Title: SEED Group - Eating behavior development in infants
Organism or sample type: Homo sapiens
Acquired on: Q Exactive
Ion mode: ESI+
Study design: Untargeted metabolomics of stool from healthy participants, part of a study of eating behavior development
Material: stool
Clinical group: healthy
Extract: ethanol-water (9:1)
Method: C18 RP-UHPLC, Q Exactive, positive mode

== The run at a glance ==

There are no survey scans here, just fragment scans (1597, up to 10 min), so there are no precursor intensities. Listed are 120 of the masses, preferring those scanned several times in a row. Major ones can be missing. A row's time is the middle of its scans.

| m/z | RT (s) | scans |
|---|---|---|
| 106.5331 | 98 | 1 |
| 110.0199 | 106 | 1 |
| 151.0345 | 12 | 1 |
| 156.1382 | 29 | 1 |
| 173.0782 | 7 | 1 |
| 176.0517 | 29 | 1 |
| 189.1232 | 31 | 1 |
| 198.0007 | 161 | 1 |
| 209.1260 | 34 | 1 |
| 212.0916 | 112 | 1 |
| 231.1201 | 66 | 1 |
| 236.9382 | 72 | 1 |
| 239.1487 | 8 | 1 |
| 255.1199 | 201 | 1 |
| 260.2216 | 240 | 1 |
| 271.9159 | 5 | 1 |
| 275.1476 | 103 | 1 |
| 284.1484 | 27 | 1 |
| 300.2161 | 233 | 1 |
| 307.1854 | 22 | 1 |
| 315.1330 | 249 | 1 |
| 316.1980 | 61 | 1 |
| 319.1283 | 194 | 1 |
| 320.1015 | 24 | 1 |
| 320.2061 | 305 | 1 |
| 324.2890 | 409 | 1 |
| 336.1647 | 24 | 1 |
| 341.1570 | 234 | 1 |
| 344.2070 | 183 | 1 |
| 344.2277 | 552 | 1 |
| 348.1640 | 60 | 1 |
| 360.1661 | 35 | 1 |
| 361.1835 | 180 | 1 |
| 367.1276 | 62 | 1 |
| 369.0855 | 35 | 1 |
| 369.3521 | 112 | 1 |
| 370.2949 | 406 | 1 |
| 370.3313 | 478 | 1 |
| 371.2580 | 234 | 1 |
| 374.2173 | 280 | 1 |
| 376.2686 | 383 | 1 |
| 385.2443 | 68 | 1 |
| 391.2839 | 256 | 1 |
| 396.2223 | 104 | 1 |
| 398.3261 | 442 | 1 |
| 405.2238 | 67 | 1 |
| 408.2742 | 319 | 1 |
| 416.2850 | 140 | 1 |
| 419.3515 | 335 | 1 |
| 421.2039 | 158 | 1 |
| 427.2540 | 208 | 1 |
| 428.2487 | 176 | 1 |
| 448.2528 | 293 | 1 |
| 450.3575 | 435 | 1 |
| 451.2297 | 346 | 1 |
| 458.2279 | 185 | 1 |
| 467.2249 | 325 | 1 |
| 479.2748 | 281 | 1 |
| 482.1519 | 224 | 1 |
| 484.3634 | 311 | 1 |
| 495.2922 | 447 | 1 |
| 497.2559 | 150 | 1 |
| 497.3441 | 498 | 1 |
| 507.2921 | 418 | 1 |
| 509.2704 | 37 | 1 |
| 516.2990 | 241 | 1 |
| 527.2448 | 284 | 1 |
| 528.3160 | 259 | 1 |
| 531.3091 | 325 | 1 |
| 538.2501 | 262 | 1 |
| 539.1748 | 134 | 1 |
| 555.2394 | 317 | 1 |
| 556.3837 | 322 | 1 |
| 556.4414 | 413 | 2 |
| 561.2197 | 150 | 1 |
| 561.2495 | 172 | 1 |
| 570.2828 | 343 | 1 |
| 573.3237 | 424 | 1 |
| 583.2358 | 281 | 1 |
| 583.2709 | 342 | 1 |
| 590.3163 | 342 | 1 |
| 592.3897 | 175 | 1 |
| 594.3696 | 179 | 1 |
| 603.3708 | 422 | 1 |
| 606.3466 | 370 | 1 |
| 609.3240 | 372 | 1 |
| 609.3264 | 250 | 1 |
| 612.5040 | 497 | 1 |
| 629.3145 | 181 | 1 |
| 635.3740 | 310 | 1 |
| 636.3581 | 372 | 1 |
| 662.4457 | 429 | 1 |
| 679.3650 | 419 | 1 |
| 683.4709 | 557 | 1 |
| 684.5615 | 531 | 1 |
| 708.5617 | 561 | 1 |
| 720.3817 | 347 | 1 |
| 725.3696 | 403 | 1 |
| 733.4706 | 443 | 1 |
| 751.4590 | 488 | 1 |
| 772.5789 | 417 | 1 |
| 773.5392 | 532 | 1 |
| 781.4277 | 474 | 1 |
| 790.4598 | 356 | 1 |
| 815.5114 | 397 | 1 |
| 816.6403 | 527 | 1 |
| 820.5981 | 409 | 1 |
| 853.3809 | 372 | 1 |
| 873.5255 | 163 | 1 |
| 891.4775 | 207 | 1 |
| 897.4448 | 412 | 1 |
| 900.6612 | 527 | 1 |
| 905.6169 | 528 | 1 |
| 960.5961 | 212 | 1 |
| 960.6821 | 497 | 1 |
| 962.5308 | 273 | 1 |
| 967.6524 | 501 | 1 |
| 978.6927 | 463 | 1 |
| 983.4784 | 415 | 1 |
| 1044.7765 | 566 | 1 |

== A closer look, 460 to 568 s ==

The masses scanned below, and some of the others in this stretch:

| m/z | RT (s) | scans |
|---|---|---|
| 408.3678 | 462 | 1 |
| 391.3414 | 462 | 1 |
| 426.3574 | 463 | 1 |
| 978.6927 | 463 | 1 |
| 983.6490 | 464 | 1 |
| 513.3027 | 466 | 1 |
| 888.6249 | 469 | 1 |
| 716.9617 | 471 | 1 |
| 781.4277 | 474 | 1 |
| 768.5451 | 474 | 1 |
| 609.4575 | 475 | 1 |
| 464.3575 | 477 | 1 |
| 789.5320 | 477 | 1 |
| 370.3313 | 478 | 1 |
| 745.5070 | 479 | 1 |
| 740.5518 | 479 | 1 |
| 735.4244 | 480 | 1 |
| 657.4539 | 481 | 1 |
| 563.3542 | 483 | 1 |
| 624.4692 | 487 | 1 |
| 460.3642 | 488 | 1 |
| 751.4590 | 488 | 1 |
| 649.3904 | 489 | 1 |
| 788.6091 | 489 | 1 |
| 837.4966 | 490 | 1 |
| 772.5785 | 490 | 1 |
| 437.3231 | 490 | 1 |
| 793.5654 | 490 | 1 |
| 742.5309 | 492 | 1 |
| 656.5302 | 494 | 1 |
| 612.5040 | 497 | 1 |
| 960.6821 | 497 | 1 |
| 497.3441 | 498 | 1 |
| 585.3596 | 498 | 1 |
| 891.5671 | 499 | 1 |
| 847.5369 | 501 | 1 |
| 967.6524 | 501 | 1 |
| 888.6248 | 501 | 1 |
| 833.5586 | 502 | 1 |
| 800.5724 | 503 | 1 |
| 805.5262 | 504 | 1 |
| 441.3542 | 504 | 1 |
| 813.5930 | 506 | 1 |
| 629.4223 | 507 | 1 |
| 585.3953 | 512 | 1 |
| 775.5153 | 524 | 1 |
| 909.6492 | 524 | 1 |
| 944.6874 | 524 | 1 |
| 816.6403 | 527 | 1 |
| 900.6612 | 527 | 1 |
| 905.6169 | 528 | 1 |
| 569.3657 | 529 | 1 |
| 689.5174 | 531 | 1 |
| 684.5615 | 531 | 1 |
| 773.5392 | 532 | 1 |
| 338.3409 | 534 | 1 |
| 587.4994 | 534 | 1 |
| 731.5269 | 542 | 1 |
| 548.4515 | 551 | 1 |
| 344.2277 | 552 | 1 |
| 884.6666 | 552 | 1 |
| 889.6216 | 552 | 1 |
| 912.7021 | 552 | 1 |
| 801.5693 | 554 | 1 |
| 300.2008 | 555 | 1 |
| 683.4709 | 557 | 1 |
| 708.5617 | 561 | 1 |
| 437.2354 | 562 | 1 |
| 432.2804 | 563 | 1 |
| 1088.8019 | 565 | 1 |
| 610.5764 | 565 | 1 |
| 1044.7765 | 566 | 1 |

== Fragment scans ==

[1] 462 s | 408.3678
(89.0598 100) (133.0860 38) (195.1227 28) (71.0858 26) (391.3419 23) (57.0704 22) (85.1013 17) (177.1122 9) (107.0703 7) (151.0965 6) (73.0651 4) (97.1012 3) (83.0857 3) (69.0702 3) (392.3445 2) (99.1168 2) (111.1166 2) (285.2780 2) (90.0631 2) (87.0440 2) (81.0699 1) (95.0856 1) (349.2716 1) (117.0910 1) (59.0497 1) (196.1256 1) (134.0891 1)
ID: [M+NH4]+ of C22H46O5; a weak lead is 2-[2-[2-(2-tetradecoxyethoxy)ethoxy]ethoxy]ethanol, CCCCCCCCCCCCCCOCCOCCOCCOCCO or something close to it. (p = 0.69). Likely class: Organooxygen compounds.
Fragment ions:
57.0704: C4H9+
71.0858: C5H11+
85.1013: C6H13+
107.0703: C4H11O3+
151.0965: C6H15O4+
195.1227: C8H19O5+
391.3419: C22H47O5+ loss of NH3

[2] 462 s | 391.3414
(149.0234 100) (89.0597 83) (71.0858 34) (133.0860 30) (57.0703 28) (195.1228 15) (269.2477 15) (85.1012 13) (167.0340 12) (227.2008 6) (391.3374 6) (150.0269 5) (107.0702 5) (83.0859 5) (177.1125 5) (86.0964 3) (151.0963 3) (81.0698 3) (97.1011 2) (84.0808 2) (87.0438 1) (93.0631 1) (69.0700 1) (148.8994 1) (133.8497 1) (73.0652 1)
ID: Elutes with scan 1, and the two masses fit one molecule, C22H46O5, as [M+NH4]+ there and [M+H]+ here. So this ion is probably C22H47O5+.
Fragment ions:
57.0703: C4H9+
71.0858: C5H11+
83.0859: C6H11+
85.1012: C6H13+
107.0702: C4H11O3+
195.1228: C8H19O5+ loss of C14H28
391.3374: C22H47O5+ precursor

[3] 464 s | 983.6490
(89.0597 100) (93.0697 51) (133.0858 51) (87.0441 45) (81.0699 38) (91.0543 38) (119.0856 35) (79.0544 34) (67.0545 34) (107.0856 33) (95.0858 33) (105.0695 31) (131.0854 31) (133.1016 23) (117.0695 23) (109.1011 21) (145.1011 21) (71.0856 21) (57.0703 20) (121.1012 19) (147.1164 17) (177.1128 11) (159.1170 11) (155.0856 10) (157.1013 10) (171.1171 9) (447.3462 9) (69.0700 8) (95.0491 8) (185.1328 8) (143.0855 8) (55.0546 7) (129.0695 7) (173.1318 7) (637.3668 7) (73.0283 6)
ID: Likely formula C48H96O18 ([M+Na]+, ion C48H96NaO18+). This ion alone may not settle the call. (p = 0.86).
Fragment ions:
55.0546: C4H7+
57.0703: C4H9+
67.0545: C5H7+
69.0700: C5H9+
71.0856: C5H11+
73.0283: C3H5O2+
79.0544: C6H7+
81.0699: C6H9+
87.0441: C4H7O2+
89.0597: C4H9O2+
91.0543: C7H7+
93.0697: C7H9+
95.0491: C6H7O+
95.0858: C7H11+
105.0695: C8H9+
107.0856: C8H11+
109.1011: C8H13+
117.0695: C9H9+
119.0856: C9H11+
121.1012: C9H13+
129.0695: C10H9+
131.0854: C10H11+
143.0855: C11H11+
145.1011: C11H13+
147.1164: C11H15+
155.0856: C12H11+
157.1013: C12H13+
159.1170: C12H15+
171.1171: C13H15+
173.1318: C13H17+
177.1128: C8H17O4+
185.1328: C14H17+
447.3462: C28H47O4+

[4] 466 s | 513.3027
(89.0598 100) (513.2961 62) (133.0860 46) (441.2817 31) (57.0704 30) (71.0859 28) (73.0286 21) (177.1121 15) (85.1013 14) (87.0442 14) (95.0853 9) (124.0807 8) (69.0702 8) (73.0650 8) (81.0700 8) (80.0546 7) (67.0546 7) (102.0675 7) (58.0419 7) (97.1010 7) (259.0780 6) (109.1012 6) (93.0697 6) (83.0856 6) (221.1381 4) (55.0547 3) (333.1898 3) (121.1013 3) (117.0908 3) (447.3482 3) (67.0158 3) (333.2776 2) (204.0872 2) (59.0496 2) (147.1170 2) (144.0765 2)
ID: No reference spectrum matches. Tentative formulas, best first: C25H46NaO9+, score 0.27; C22H45N2O11+, score 0.08. Low-mass fragments fit 109.1012 C8H13+, 97.1010 C7H13+, 95.0853 C7H11+, 93.0697 C7H9+, 89.0598 C4H9O2+, 87.0442 C4H7O2+, 85.1013 C6H13+, 83.0856 C6H11+, 81.0700 C6H9+, 73.0650 C4H9O+, 73.0286 C3H5O2+, 71.0859 C5H11+, 69.0702 C5H9+, 67.0546 C5H7+, 57.0704 C4H9+. Commonly read as 89.0598 (polyethylene glycol unit), though other structures fit.

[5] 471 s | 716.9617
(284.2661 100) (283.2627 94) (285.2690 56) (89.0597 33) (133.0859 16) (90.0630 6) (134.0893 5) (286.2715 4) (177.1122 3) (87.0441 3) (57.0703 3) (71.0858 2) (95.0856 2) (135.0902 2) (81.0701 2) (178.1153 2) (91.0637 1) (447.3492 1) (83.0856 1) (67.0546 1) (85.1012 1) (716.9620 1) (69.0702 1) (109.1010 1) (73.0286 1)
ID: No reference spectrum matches. No formula scored well. Low-mass fragments fit 89.0597 C4H9O2+. Commonly read as 89.0597 (polyethylene glycol unit), though other structures fit.

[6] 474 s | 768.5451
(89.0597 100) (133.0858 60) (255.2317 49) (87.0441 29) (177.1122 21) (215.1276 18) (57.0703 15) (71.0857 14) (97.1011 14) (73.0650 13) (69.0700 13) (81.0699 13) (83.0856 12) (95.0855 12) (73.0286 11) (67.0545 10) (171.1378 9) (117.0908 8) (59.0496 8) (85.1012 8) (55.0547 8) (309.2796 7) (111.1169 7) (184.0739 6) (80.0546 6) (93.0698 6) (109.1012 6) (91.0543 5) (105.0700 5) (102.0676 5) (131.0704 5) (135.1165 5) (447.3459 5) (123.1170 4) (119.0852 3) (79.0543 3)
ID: Likely formula C39H74O13 ([M+NH4]+, ion C39H78NO13+). A better scan would help confirm this. (p = 0.75).
Fragment ions:
55.0547: C4H7+
57.0703: C4H9+
59.0496: C3H7O+
67.0545: C5H7+
69.0700: C5H9+
71.0857: C5H11+
73.0286: C3H5O2+
73.0650: C4H9O+
81.0699: C6H9+
83.0856: C6H11+
85.1012: C6H13+
87.0441: C4H7O2+
89.0597: C4H9O2+
91.0543: C7H7+
93.0698: C7H9+
95.0855: C7H11+
97.1011: C7H13+
105.0700: C8H9+
109.1012: C8H13+
111.1169: C8H15+
117.0908: C6H13O2+
123.1170: C9H15+
131.0704: C6H11O3+
135.1165: C10H15+
171.1378: C10H19O2+
177.1122: C8H17O4+
215.1276: C11H19O4+
255.2317: C16H31O2+
309.2796: C20H37O2+

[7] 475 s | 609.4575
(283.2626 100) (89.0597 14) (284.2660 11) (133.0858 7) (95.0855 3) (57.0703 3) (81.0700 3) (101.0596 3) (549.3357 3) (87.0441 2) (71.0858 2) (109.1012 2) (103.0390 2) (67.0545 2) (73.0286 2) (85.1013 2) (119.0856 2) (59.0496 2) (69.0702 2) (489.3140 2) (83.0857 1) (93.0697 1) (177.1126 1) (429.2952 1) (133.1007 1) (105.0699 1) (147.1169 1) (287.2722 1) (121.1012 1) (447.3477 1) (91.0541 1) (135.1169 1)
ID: Likely CCCCCCCCCCCCCCCC(=O)OCCOCCOCCOCCOCCOCCOCCOCCO or a close isomer (C32H64O10, [M+H]+). (p = 0.71).
Fragment ions:
89.0597: C4H9O2+
283.2626: C18H35O2+

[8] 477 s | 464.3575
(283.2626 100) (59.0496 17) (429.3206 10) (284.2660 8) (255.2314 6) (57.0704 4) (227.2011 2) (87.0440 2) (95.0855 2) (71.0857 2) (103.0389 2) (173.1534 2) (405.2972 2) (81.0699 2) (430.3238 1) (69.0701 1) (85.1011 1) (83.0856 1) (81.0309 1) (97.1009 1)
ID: Likely formula C24H46O7 ([M+NH4]+, ion C24H50NO7+). A better scan would help confirm this. (p = 0.71).
Fragment ions:
57.0704: C4H9+
59.0496: C3H7O+
255.2314: C16H31O2+
283.2626: C18H35O2+ loss of C6H15NO5
429.3206: C24H45O6+ loss of H2O + NH3
Chance of each structure for C24H46O7 [M+NH4]+:
2-[2-[2-(2-hexadecanoyloxyethoxy)ethoxy]ethoxy]acetic acid, CCCCCCCCCCCCCCCC(=O)OCCOCCOCCOCC(=O)O, p=0.28
CCCCCCCCCCCCCCCC(=O)OCCOCC(O)C1OCC(O)C1O, p=0.11
not listed, p=0.61

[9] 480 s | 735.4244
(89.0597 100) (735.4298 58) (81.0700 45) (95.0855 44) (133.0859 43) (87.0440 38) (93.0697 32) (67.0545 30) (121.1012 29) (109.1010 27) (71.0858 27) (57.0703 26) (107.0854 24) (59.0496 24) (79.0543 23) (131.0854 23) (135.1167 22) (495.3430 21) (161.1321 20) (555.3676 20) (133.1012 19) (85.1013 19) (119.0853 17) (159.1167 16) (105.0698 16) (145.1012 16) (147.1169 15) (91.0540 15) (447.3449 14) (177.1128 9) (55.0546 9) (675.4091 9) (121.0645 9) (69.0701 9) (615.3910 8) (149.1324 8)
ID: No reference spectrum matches. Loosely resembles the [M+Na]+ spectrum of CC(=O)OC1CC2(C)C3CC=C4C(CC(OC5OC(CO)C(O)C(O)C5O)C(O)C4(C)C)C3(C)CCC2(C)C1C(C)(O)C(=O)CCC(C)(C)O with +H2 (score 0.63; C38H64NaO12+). No formula scored well. Low-mass fragments fit 161.1321 C12H17+, 159.1167 C12H15+, 149.1324 C11H17+, 147.1169 C11H15+, 145.1012 C11H13+, 135.1167 C10H15+, 131.0854 C10H11+, 121.1012 C9H13+, 121.0645 C8H9O+, 119.0853 C9H11+, 109.1010 C8H13+, 107.0854 C8H11+, 105.0698 C8H9+, 95.0855 C7H11+, 93.0697 C7H9+, 91.0540 C7H7+, 89.0597 C4H9O2+, 87.0440 C4H7O2+, 85.1013 C6H13+, 81.0700 C6H9+, 79.0543 C6H7+, 71.0858 C5H11+, 69.0701 C5H9+, 67.0545 C5H7+, 59.0496 C3H7O+, 57.0703 C4H9+, 55.0546 C4H7+. Commonly read as 91.0540 (benzyl or tropylium), 89.0597 (polyethylene glycol unit), though other structures fit.

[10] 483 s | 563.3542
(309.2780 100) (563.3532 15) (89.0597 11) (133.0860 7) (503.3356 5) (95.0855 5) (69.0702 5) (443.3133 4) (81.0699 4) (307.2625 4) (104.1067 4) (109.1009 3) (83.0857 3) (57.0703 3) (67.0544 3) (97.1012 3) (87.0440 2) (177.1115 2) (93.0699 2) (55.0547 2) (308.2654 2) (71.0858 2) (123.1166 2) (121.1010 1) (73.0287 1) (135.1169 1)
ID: Best ion formula, uncertain: C30H52NaO8+. A better scan would help confirm this. (p = 0.72).
Fragment ions:
69.0702: C5H9+
81.0699: C6H9+
95.0855: C7H11+
309.2780: C20H37O2+
443.3133: C26H44NaO4+ loss of C4H8O4
563.3532: C30H52NaO8+ precursor

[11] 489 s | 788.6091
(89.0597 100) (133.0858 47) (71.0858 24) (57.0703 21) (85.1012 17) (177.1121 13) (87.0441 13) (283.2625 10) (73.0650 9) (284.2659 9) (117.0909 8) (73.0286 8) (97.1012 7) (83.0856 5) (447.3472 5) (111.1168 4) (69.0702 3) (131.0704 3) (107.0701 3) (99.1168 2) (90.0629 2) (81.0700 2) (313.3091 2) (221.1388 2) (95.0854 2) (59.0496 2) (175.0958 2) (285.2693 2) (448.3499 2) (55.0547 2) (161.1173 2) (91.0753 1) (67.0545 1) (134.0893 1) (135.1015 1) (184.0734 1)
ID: [M+NH4]+ of C40H82O13; a weak lead is CCCCCCCCCCCCCCCCOCCOCCOCCOCCOCCOCCOCCOCCOCCOCCOCCOCCO or something close to it. (p = 0.51).
Fragment ions:
57.0703: C4H9+
71.0858: C5H11+
73.0286: C3H5O2+
73.0650: C4H9O+
83.0856: C6H11+
85.1012: C6H13+
87.0441: C4H7O2+
89.0597: C4H9O2+
97.1012: C7H13+
117.0909: C6H13O2+
177.1121: C8H17O4+
283.2625: C18H35O2+
Chance of each structure for C40H82O13 [M+NH4]+:
CCCCCCCCCCCCCCCCOCCOCCOCCOCCOCCOCCOCCOCCOCCOCCOCCOCCO, p=0.38
CCCCCCCCC(CCCCCC)COCCOCCOCCOCCOCCOCCOCCOCCOCCOCCOCCOCCO, p=0.05
CCCCCCCCCCCCC(CC)COCCOCCOCCOCCOCCOCCOCCOCCOCCOCCOCCOCCO, p=0.04
not listed, p=0.53

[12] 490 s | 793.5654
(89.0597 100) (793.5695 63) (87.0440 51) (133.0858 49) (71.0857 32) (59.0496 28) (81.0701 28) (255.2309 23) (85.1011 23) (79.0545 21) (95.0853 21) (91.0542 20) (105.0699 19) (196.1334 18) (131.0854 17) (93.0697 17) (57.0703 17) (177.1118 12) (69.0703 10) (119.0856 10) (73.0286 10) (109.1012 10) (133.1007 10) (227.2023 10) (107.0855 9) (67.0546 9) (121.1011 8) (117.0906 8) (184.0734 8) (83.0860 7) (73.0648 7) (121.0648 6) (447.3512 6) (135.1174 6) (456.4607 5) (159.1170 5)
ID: Comes out with scan 11, and the two masses fit one molecule, C40H82O13, as [M+NH4]+ there and [M+Na]+ here. Without that clue: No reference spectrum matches. No formula scored well. Low-mass fragments fit 159.1170 C12H15+, 135.1174 C10H15+, 131.0854 C10H11+, 121.1011 C9H13+, 121.0648 C8H9O+, 119.0856 C9H11+, 109.1012 C8H13+, 107.0855 C8H11+, 105.0699 C8H9+, 95.0853 C7H11+, 93.0697 C7H9+, 91.0542 C7H7+, 89.0597 C4H9O2+, 87.0440 C4H7O2+, 85.1011 C6H13+, 83.0860 C6H11+, 81.0701 C6H9+, 79.0545 C6H7+, 73.0648 C4H9O+, 73.0286 C3H5O2+, 71.0857 C5H11+, 69.0703 C5H9+, 67.0546 C5H7+, 59.0496 C3H7O+, 57.0703 C4H9+. Commonly read as 91.0542 (benzyl or tropylium), 89.0597 (polyethylene glycol unit), though other structures fit.

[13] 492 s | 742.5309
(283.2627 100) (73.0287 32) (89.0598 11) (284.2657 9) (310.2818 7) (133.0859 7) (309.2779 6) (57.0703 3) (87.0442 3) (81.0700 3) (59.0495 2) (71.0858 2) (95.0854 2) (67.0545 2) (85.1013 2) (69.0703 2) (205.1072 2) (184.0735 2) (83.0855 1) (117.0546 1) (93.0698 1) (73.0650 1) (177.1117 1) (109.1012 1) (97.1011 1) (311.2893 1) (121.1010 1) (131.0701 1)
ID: Best ion formula, uncertain: C37H76NO13+. (p = 0.51).
Fragment ions:
73.0287: C3H5O2+
89.0598: C4H9O2+
283.2627: C18H35O2+
309.2779: C20H37O2+

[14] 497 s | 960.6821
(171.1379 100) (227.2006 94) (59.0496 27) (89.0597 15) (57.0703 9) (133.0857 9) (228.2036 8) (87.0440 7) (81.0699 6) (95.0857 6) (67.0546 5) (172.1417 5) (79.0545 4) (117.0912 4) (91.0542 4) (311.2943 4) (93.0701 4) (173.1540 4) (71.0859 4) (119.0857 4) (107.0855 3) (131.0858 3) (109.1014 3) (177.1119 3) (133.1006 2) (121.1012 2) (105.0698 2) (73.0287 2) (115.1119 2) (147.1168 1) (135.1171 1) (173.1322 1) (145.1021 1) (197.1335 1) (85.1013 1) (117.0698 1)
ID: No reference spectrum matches. No formula scored well. Low-mass fragments fit 171.1379 C10H19O2+, 95.0857 C7H11+, 89.0597 C4H9O2+, 87.0440 C4H7O2+, 81.0699 C6H9+, 59.0496 C3H7O+, 57.0703 C4H9+. Commonly read as 89.0597 (polyethylene glycol unit), though other structures fit.

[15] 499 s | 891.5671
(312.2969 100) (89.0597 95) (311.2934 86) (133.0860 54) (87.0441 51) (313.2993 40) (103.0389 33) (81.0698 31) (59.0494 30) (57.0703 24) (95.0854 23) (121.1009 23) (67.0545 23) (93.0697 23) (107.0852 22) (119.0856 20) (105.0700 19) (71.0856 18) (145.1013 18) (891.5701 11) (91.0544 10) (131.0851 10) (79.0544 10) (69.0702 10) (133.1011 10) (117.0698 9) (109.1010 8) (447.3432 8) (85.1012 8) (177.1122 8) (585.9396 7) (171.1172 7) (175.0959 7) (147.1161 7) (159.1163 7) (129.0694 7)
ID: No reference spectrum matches. No formula scored well. Low-mass fragments fit 171.1172 C13H15+, 159.1163 C12H15+, 147.1161 C11H15+, 145.1013 C11H13+, 131.0851 C10H11+, 129.0694 C10H9+, 121.1009 C9H13+, 119.0856 C9H11+, 117.0698 C9H9+, 109.1010 C8H13+, 107.0852 C8H11+, 105.0700 C8H9+, 103.0389 C4H7O3+, 95.0854 C7H11+, 93.0697 C7H9+, 91.0544 C7H7+, 89.0597 C4H9O2+, 87.0441 C4H7O2+, 85.1012 C6H13+, 81.0698 C6H9+, 79.0544 C6H7+, 71.0856 C5H11+, 69.0702 C5H9+, 67.0545 C5H7+, 59.0494 C3H7O+, 57.0703 C4H9+. Commonly read as 89.0597 (polyethylene glycol unit), though other structures fit.

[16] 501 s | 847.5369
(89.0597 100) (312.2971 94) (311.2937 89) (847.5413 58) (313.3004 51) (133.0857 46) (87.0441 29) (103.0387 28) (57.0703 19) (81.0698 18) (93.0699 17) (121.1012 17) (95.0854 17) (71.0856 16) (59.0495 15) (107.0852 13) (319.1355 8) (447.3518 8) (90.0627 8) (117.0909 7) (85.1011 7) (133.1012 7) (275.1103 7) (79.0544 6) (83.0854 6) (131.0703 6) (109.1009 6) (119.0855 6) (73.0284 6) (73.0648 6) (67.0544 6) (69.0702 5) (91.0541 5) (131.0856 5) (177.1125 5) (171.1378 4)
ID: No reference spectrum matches. No formula scored well. Low-mass fragments fit 131.0856 C10H11+, 131.0703 C6H11O3+, 121.1012 C9H13+, 119.0855 C9H11+, 117.0909 C6H13O2+, 109.1009 C8H13+, 107.0852 C8H11+, 103.0387 C4H7O3+, 95.0854 C7H11+, 93.0699 C7H9+, 91.0541 C7H7+, 89.0597 C4H9O2+, 87.0441 C4H7O2+, 85.1011 C6H13+, 83.0854 C6H11+, 81.0698 C6H9+, 79.0544 C6H7+, 73.0648 C4H9O+, 73.0284 C3H5O2+, 71.0856 C5H11+, 69.0702 C5H9+, 67.0544 C5H7+, 59.0495 C3H7O+, 57.0703 C4H9+. Commonly read as 89.0597 (polyethylene glycol unit), though other structures fit.

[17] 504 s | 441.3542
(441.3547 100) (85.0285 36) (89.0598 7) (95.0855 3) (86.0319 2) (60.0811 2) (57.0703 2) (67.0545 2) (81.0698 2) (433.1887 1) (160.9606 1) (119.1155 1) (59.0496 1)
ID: [M+Na]+ of C24H50O5; a weak lead is 2-[2-[2-(2-hexadecoxyethoxy)ethoxy]ethoxy]ethanol, CCCCCCCCCCCCCCCCOCCOCCOCCOCCO or something close to it. This ion alone may not settle the call. (p = 0.57).
Fragment ions:
57.0703: C4H9+
67.0545: C5H7+
81.0698: C6H9+
85.0285: C4H5O2+
95.0855: C7H11+
441.3547: C24H50NaO5+ precursor

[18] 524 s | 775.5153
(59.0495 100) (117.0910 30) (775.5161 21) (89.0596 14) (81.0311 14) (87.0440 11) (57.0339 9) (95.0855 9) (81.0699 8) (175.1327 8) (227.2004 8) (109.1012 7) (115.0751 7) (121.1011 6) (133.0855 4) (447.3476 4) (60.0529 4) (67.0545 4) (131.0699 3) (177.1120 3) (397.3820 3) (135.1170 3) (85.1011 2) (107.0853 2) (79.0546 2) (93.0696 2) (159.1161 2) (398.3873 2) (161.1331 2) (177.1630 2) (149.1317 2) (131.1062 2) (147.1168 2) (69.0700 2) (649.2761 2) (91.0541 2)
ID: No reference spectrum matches. No formula scored well. Low-mass fragments fit 121.1011 C9H13+, 117.0910 C6H13O2+, 115.0751 C6H11O2+, 109.1012 C8H13+, 95.0855 C7H11+, 89.0596 C4H9O2+, 87.0440 C4H7O2+, 81.0699 C6H9+, 59.0495 C3H7O+, 57.0339 C3H5O+.

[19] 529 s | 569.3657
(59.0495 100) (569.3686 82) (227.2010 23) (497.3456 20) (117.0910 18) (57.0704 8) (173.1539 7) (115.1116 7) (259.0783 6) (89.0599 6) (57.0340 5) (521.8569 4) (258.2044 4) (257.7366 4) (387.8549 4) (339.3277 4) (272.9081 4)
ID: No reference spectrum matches. Tentative formulas, best first: C29H54NaO9+, score 0.41; C31H53O9+, score 0.10. Low-mass fragments fit 173.1539 C10H21O2+, 117.0910 C6H13O2+, 115.1116 C7H15O+, 89.0599 C4H9O2+, 59.0495 C3H7O+, 57.0704 C4H9+.

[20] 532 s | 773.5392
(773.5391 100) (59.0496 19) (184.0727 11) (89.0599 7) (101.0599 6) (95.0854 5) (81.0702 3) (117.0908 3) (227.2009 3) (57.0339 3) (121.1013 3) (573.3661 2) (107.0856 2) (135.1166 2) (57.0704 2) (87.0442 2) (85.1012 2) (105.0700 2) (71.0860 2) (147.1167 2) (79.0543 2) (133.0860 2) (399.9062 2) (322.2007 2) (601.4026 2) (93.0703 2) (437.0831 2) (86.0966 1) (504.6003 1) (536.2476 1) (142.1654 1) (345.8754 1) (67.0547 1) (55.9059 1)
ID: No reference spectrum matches. No formula scored well. Low-mass fragments fit 147.1167 C11H15+, 135.1166 C10H15+, 121.1013 C9H13+, 117.0908 C6H13O2+, 107.0856 C8H11+, 105.0700 C8H9+, 101.0599 C5H9O2+, 95.0854 C7H11+, 93.0703 C7H9+, 89.0599 C4H9O2+, 87.0442 C4H7O2+, 86.0966 C5H12N+, 85.1012 C6H13+, 81.0702 C6H9+, 79.0543 C6H7+, 71.0860 C5H11+, 67.0547 C5H7+, 59.0496 C3H7O+, 57.0704 C4H9+, 57.0339 C3H5O+. Commonly read as 89.0599 (polyethylene glycol unit), though other structures fit.

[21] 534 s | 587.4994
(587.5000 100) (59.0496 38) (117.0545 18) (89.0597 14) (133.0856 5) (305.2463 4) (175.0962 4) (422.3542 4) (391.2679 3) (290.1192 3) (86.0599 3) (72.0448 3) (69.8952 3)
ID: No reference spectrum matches. No formula scored well. Low-mass fragments fit 117.0545 C5H9O3+, 89.0597 C4H9O2+, 86.0599 C4H8NO+, 72.0448 C3H6NO+, 59.0496 C3H7O+. Commonly read as 89.0597 (polyethylene glycol unit), though other structures fit.

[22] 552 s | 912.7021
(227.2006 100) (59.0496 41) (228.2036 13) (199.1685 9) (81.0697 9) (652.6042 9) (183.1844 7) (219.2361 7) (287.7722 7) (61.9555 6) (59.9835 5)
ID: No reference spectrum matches. No formula scored well. Low-mass fragments fit 81.0697 C6H9+, 59.0496 C3H7O+.

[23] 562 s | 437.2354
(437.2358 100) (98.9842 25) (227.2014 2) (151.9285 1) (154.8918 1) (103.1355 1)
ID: Likely Nonaethylene glycol, OCCOCCOCCOCCOCCOCCOCCOCCOCCO (C18H38O10, [M+Na]+). This ion alone may not settle the call. (p = 0.81).
Fragment ions:
227.2014: C14H27O2+
437.2358: C18H38NaO10+ precursor

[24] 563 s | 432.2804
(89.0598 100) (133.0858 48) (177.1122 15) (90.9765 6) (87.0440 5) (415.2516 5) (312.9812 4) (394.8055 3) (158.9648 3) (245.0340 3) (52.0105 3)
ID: Appears at about the same time as scan 23, and together they fit one molecule, C18H38O10, as [M+Na]+ there and [M+NH4]+ here. Likely Nonaethylene glycol, OCCOCCOCCOCCOCCOCCOCCOCCOCCO (C18H38O10, [M+NH4]+). (p = 0.87). Likely class: Organooxygen compounds.
Fragment ions:
87.0440: C4H7O2+
89.0598: C4H9O2+ from *CCOCCO
177.1122: C8H17O4+ from *CCOCCOCCOCCO
Chance of each structure for C18H38O10 [M+NH4]+:
Nonaethylene glycol, OCCOCCOCCOCCOCCOCCOCCOCCOCCO, p=0.87
not listed, p=0.13

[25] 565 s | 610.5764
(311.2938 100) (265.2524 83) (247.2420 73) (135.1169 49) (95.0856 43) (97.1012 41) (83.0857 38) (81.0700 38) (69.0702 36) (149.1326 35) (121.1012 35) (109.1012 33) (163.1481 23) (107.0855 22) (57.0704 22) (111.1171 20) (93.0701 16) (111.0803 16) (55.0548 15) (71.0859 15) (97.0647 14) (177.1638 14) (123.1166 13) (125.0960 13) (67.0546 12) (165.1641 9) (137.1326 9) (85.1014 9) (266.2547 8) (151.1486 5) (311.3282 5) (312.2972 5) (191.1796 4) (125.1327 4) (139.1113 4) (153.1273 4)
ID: [M+NH4]+ of C38H72O4; a weak lead is 2-[(Z)-octadec-9-enoyl]oxyethyl octadecanoate, CCCCCCCCC=CCCCCCCCC(=O)OCCOC(=O)CCCCCCCCCCCCCCCCC or something close to it. (p = 0.52). Likely class: Fatty Acyls.
Fragment ions:
55.0548: C4H7+
57.0704: C4H9+
67.0546: C5H7+
69.0702: C5H9+
71.0859: C5H11+
81.0700: C6H9+
83.0857: C6H11+
85.1014: C6H13+
93.0701: C7H9+
95.0856: C7H11+
97.0647: C6H9O+
97.1012: C7H13+
107.0855: C8H11+
109.1012: C8H13+
111.0803: C7H11O+
111.1171: C8H15+
121.1012: C9H13+
123.1166: C9H15+
125.0960: C8H13O+
125.1327: C9H17+
135.1169: C10H15+
137.1326: C10H17+
139.1113: C9H15O+
149.1326: C11H17+
151.1486: C11H19+
163.1481: C12H19+
165.1641: C12H21+
177.1638: C13H21+
191.1796: C14H23+
247.2420: C18H31+
265.2524: C18H33O+
311.2938: C20H39O2+

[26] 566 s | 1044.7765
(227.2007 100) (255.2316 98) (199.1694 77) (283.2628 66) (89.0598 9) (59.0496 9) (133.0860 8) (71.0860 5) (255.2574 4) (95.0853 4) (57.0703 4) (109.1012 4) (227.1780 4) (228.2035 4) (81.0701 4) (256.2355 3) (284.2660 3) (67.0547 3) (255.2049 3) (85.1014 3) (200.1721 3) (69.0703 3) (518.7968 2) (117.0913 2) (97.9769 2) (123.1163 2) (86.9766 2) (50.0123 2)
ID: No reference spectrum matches. No formula scored well. Low-mass fragments fit 89.0598 C4H9O2+, 59.0496 C3H7O+.

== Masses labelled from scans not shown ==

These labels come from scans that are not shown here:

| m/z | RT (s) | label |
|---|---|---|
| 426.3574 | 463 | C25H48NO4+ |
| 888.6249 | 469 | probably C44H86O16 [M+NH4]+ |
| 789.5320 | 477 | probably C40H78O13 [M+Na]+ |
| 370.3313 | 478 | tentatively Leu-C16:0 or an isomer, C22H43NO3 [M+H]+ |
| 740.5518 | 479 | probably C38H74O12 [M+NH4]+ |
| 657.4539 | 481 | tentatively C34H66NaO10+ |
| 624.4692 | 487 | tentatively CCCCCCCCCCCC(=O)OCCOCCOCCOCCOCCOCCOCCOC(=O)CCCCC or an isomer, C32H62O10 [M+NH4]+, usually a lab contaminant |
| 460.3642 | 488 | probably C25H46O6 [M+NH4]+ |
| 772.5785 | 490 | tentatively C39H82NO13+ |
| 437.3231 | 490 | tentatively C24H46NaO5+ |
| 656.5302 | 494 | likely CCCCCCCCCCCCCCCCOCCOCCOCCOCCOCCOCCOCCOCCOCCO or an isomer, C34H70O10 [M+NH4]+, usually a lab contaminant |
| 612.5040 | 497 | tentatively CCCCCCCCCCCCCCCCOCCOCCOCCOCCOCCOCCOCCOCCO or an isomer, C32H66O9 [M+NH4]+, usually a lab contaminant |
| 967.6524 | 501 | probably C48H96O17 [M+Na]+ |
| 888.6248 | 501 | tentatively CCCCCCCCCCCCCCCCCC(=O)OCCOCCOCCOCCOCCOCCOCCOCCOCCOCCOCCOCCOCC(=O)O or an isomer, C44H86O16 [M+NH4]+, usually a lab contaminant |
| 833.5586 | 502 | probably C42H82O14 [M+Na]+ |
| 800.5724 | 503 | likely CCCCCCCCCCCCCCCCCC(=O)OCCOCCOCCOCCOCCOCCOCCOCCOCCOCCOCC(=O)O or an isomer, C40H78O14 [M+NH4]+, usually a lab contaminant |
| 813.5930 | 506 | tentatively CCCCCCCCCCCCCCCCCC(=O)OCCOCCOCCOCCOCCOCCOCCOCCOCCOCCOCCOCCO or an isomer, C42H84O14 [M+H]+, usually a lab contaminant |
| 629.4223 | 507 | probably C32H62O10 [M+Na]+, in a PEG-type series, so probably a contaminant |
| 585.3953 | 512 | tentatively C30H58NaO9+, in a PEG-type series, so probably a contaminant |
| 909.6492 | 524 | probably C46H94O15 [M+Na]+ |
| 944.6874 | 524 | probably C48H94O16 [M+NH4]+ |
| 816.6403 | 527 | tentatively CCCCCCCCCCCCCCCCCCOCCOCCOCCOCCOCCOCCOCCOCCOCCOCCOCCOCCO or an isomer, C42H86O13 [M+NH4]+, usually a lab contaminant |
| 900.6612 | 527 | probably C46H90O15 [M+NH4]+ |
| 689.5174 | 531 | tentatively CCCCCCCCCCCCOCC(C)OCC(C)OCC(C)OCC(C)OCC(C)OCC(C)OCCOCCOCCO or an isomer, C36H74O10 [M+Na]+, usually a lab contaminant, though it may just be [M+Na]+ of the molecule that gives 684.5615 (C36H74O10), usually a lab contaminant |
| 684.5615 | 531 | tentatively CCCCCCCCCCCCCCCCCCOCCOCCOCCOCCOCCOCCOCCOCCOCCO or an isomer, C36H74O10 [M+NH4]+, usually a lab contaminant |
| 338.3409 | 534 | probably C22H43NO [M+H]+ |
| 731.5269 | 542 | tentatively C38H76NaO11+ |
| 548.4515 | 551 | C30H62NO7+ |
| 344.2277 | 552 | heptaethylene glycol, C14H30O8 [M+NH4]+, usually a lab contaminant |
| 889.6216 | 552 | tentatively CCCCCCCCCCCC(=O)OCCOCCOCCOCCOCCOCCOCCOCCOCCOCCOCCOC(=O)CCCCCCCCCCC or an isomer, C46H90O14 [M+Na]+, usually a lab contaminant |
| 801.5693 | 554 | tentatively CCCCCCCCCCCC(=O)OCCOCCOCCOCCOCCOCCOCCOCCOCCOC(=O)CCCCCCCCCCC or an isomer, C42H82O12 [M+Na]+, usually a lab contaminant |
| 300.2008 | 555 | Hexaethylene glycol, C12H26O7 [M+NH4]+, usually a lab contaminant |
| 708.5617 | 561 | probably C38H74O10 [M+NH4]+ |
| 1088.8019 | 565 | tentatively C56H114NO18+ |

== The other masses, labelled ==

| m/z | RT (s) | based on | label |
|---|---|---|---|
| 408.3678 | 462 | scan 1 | tentatively 2-[2-[2-(2-tetradecoxyethoxy)ethoxy]ethoxy]ethanol or an isomer, C22H46O5 [M+NH4]+, usually a lab contaminant |
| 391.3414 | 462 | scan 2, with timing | probably [M+H]+ of the molecule that gives 408.3678 (C22H46O5), usually a lab contaminant |
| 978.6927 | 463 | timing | probably [M+NH4]+ of the molecule that gives 983.6490 (C48H96O18) |
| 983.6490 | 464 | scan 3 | probably C48H96O18 [M+Na]+ |
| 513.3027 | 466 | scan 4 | unknown |
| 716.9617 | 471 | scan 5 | unknown |
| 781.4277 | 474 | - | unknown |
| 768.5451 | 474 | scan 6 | probably C39H74O13 [M+NH4]+ |
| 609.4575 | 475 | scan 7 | likely CCCCCCCCCCCCCCCC(=O)OCCOCCOCCOCCOCCOCCOCCOCCO or an isomer, C32H64O10 [M+H]+, usually a lab contaminant |
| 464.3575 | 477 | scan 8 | probably C24H46O7 [M+NH4]+ |
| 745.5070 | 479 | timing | probably [M+Na]+ of the molecule that gives 740.5518 (C38H74O12) |
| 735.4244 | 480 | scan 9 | unknown |
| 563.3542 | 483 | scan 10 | tentatively C30H52NaO8+ |
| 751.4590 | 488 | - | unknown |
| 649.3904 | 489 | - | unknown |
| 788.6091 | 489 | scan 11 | tentatively CCCCCCCCCCCCCCCCOCCOCCOCCOCCOCCOCCOCCOCCOCCOCCOCCOCCO or an isomer, C40H82O13 [M+NH4]+, usually a lab contaminant |
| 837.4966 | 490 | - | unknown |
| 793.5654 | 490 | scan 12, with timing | probably [M+Na]+ of the molecule that gives 788.6091 (C40H82O13), usually a lab contaminant |
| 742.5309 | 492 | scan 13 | tentatively C37H76NO13+ |
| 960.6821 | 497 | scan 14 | unknown |
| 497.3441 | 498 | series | probably a PEG-type polymer or detergent, in a series with steps of C2H4O |
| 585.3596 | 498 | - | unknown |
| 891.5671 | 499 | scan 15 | unknown |
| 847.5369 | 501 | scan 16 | unknown |
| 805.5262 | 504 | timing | probably [M+Na]+ of the molecule that gives 800.5724 (C40H78O14), usually a lab contaminant |
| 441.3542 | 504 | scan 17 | tentatively 2-[2-[2-(2-hexadecoxyethoxy)ethoxy]ethoxy]ethanol or an isomer, C24H50O5 [M+Na]+, usually a lab contaminant |
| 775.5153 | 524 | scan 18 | unknown |
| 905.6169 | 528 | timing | probably [M+Na]+ of the molecule that gives 900.6612 (C46H90O15) |
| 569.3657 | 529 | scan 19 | unknown |
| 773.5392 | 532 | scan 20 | unknown |
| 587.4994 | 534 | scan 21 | unknown |
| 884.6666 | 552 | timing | probably [M+NH4]+ of the molecule that gives 889.6216 (C46H90O14), usually a lab contaminant |
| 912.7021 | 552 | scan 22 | unknown |
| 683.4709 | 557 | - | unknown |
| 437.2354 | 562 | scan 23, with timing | probably [M+Na]+ of the molecule that gives 432.2804 (likely Nonaethylene glycol), usually a lab contaminant |
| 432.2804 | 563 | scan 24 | likely Nonaethylene glycol, C18H38O10 [M+NH4]+, usually a lab contaminant |
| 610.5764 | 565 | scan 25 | tentatively 2-[(Z)-octadec-9-enoyl]oxyethyl octadecanoate or an isomer, C38H72O4 [M+NH4]+, usually a lab contaminant |
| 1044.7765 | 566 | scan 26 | unknown |

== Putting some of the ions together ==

- At 462 s, 2 masses probably come from one molecule, tentatively 2-[2-[2-(2-tetradecoxyethoxy)ethoxy]ethoxy]ethanol or an isomer (C22H46O5), usually a lab contaminant: 408.3678 [M+NH4]+ and 391.3414 [M+H]+.
- At 464 s, 2 masses probably come from one molecule, C48H96O18: 983.6490 [M+Na]+ and 978.6927 [M+NH4]+.
- At 479 s, 2 masses probably come from one molecule, C38H74O12: 740.5518 [M+NH4]+ and 745.5070 [M+Na]+.
- At 489 s, 2 masses probably come from one molecule, tentatively CCCCCCCCCCCCCCCCOCCOCCOCCOCCOCCOCCOCCOCCOCCOCCOCCOCCO or an isomer (C40H82O13), usually a lab contaminant: 788.6091 [M+NH4]+ and 793.5654 [M+Na]+.
- At 503 s, 2 masses probably come from one molecule, likely CCCCCCCCCCCCCCCCCC(=O)OCCOCCOCCOCCOCCOCCOCCOCCOCCOCCOCC(=O)O or an isomer (C40H78O14), usually a lab contaminant: 800.5724 [M+NH4]+ and 805.5262 [M+Na]+.
- At 527 s, 2 masses probably come from one molecule, C46H90O15: 900.6612 [M+NH4]+ and 905.6169 [M+Na]+.
- At 552 s, 2 masses probably come from one molecule, tentatively CCCCCCCCCCCC(=O)OCCOCCOCCOCCOCCOCCOCCOCCOCCOCCOCCOC(=O)CCCCCCCCCCC or an isomer (C46H90O14), usually a lab contaminant: 889.6216 [M+Na]+ and 884.6666 [M+NH4]+.
- At 563 s, 2 masses probably come from one molecule, likely Nonaethylene glycol (C18H38O10), usually a lab contaminant: 432.2804 [M+NH4]+ and 437.2354 [M+Na]+.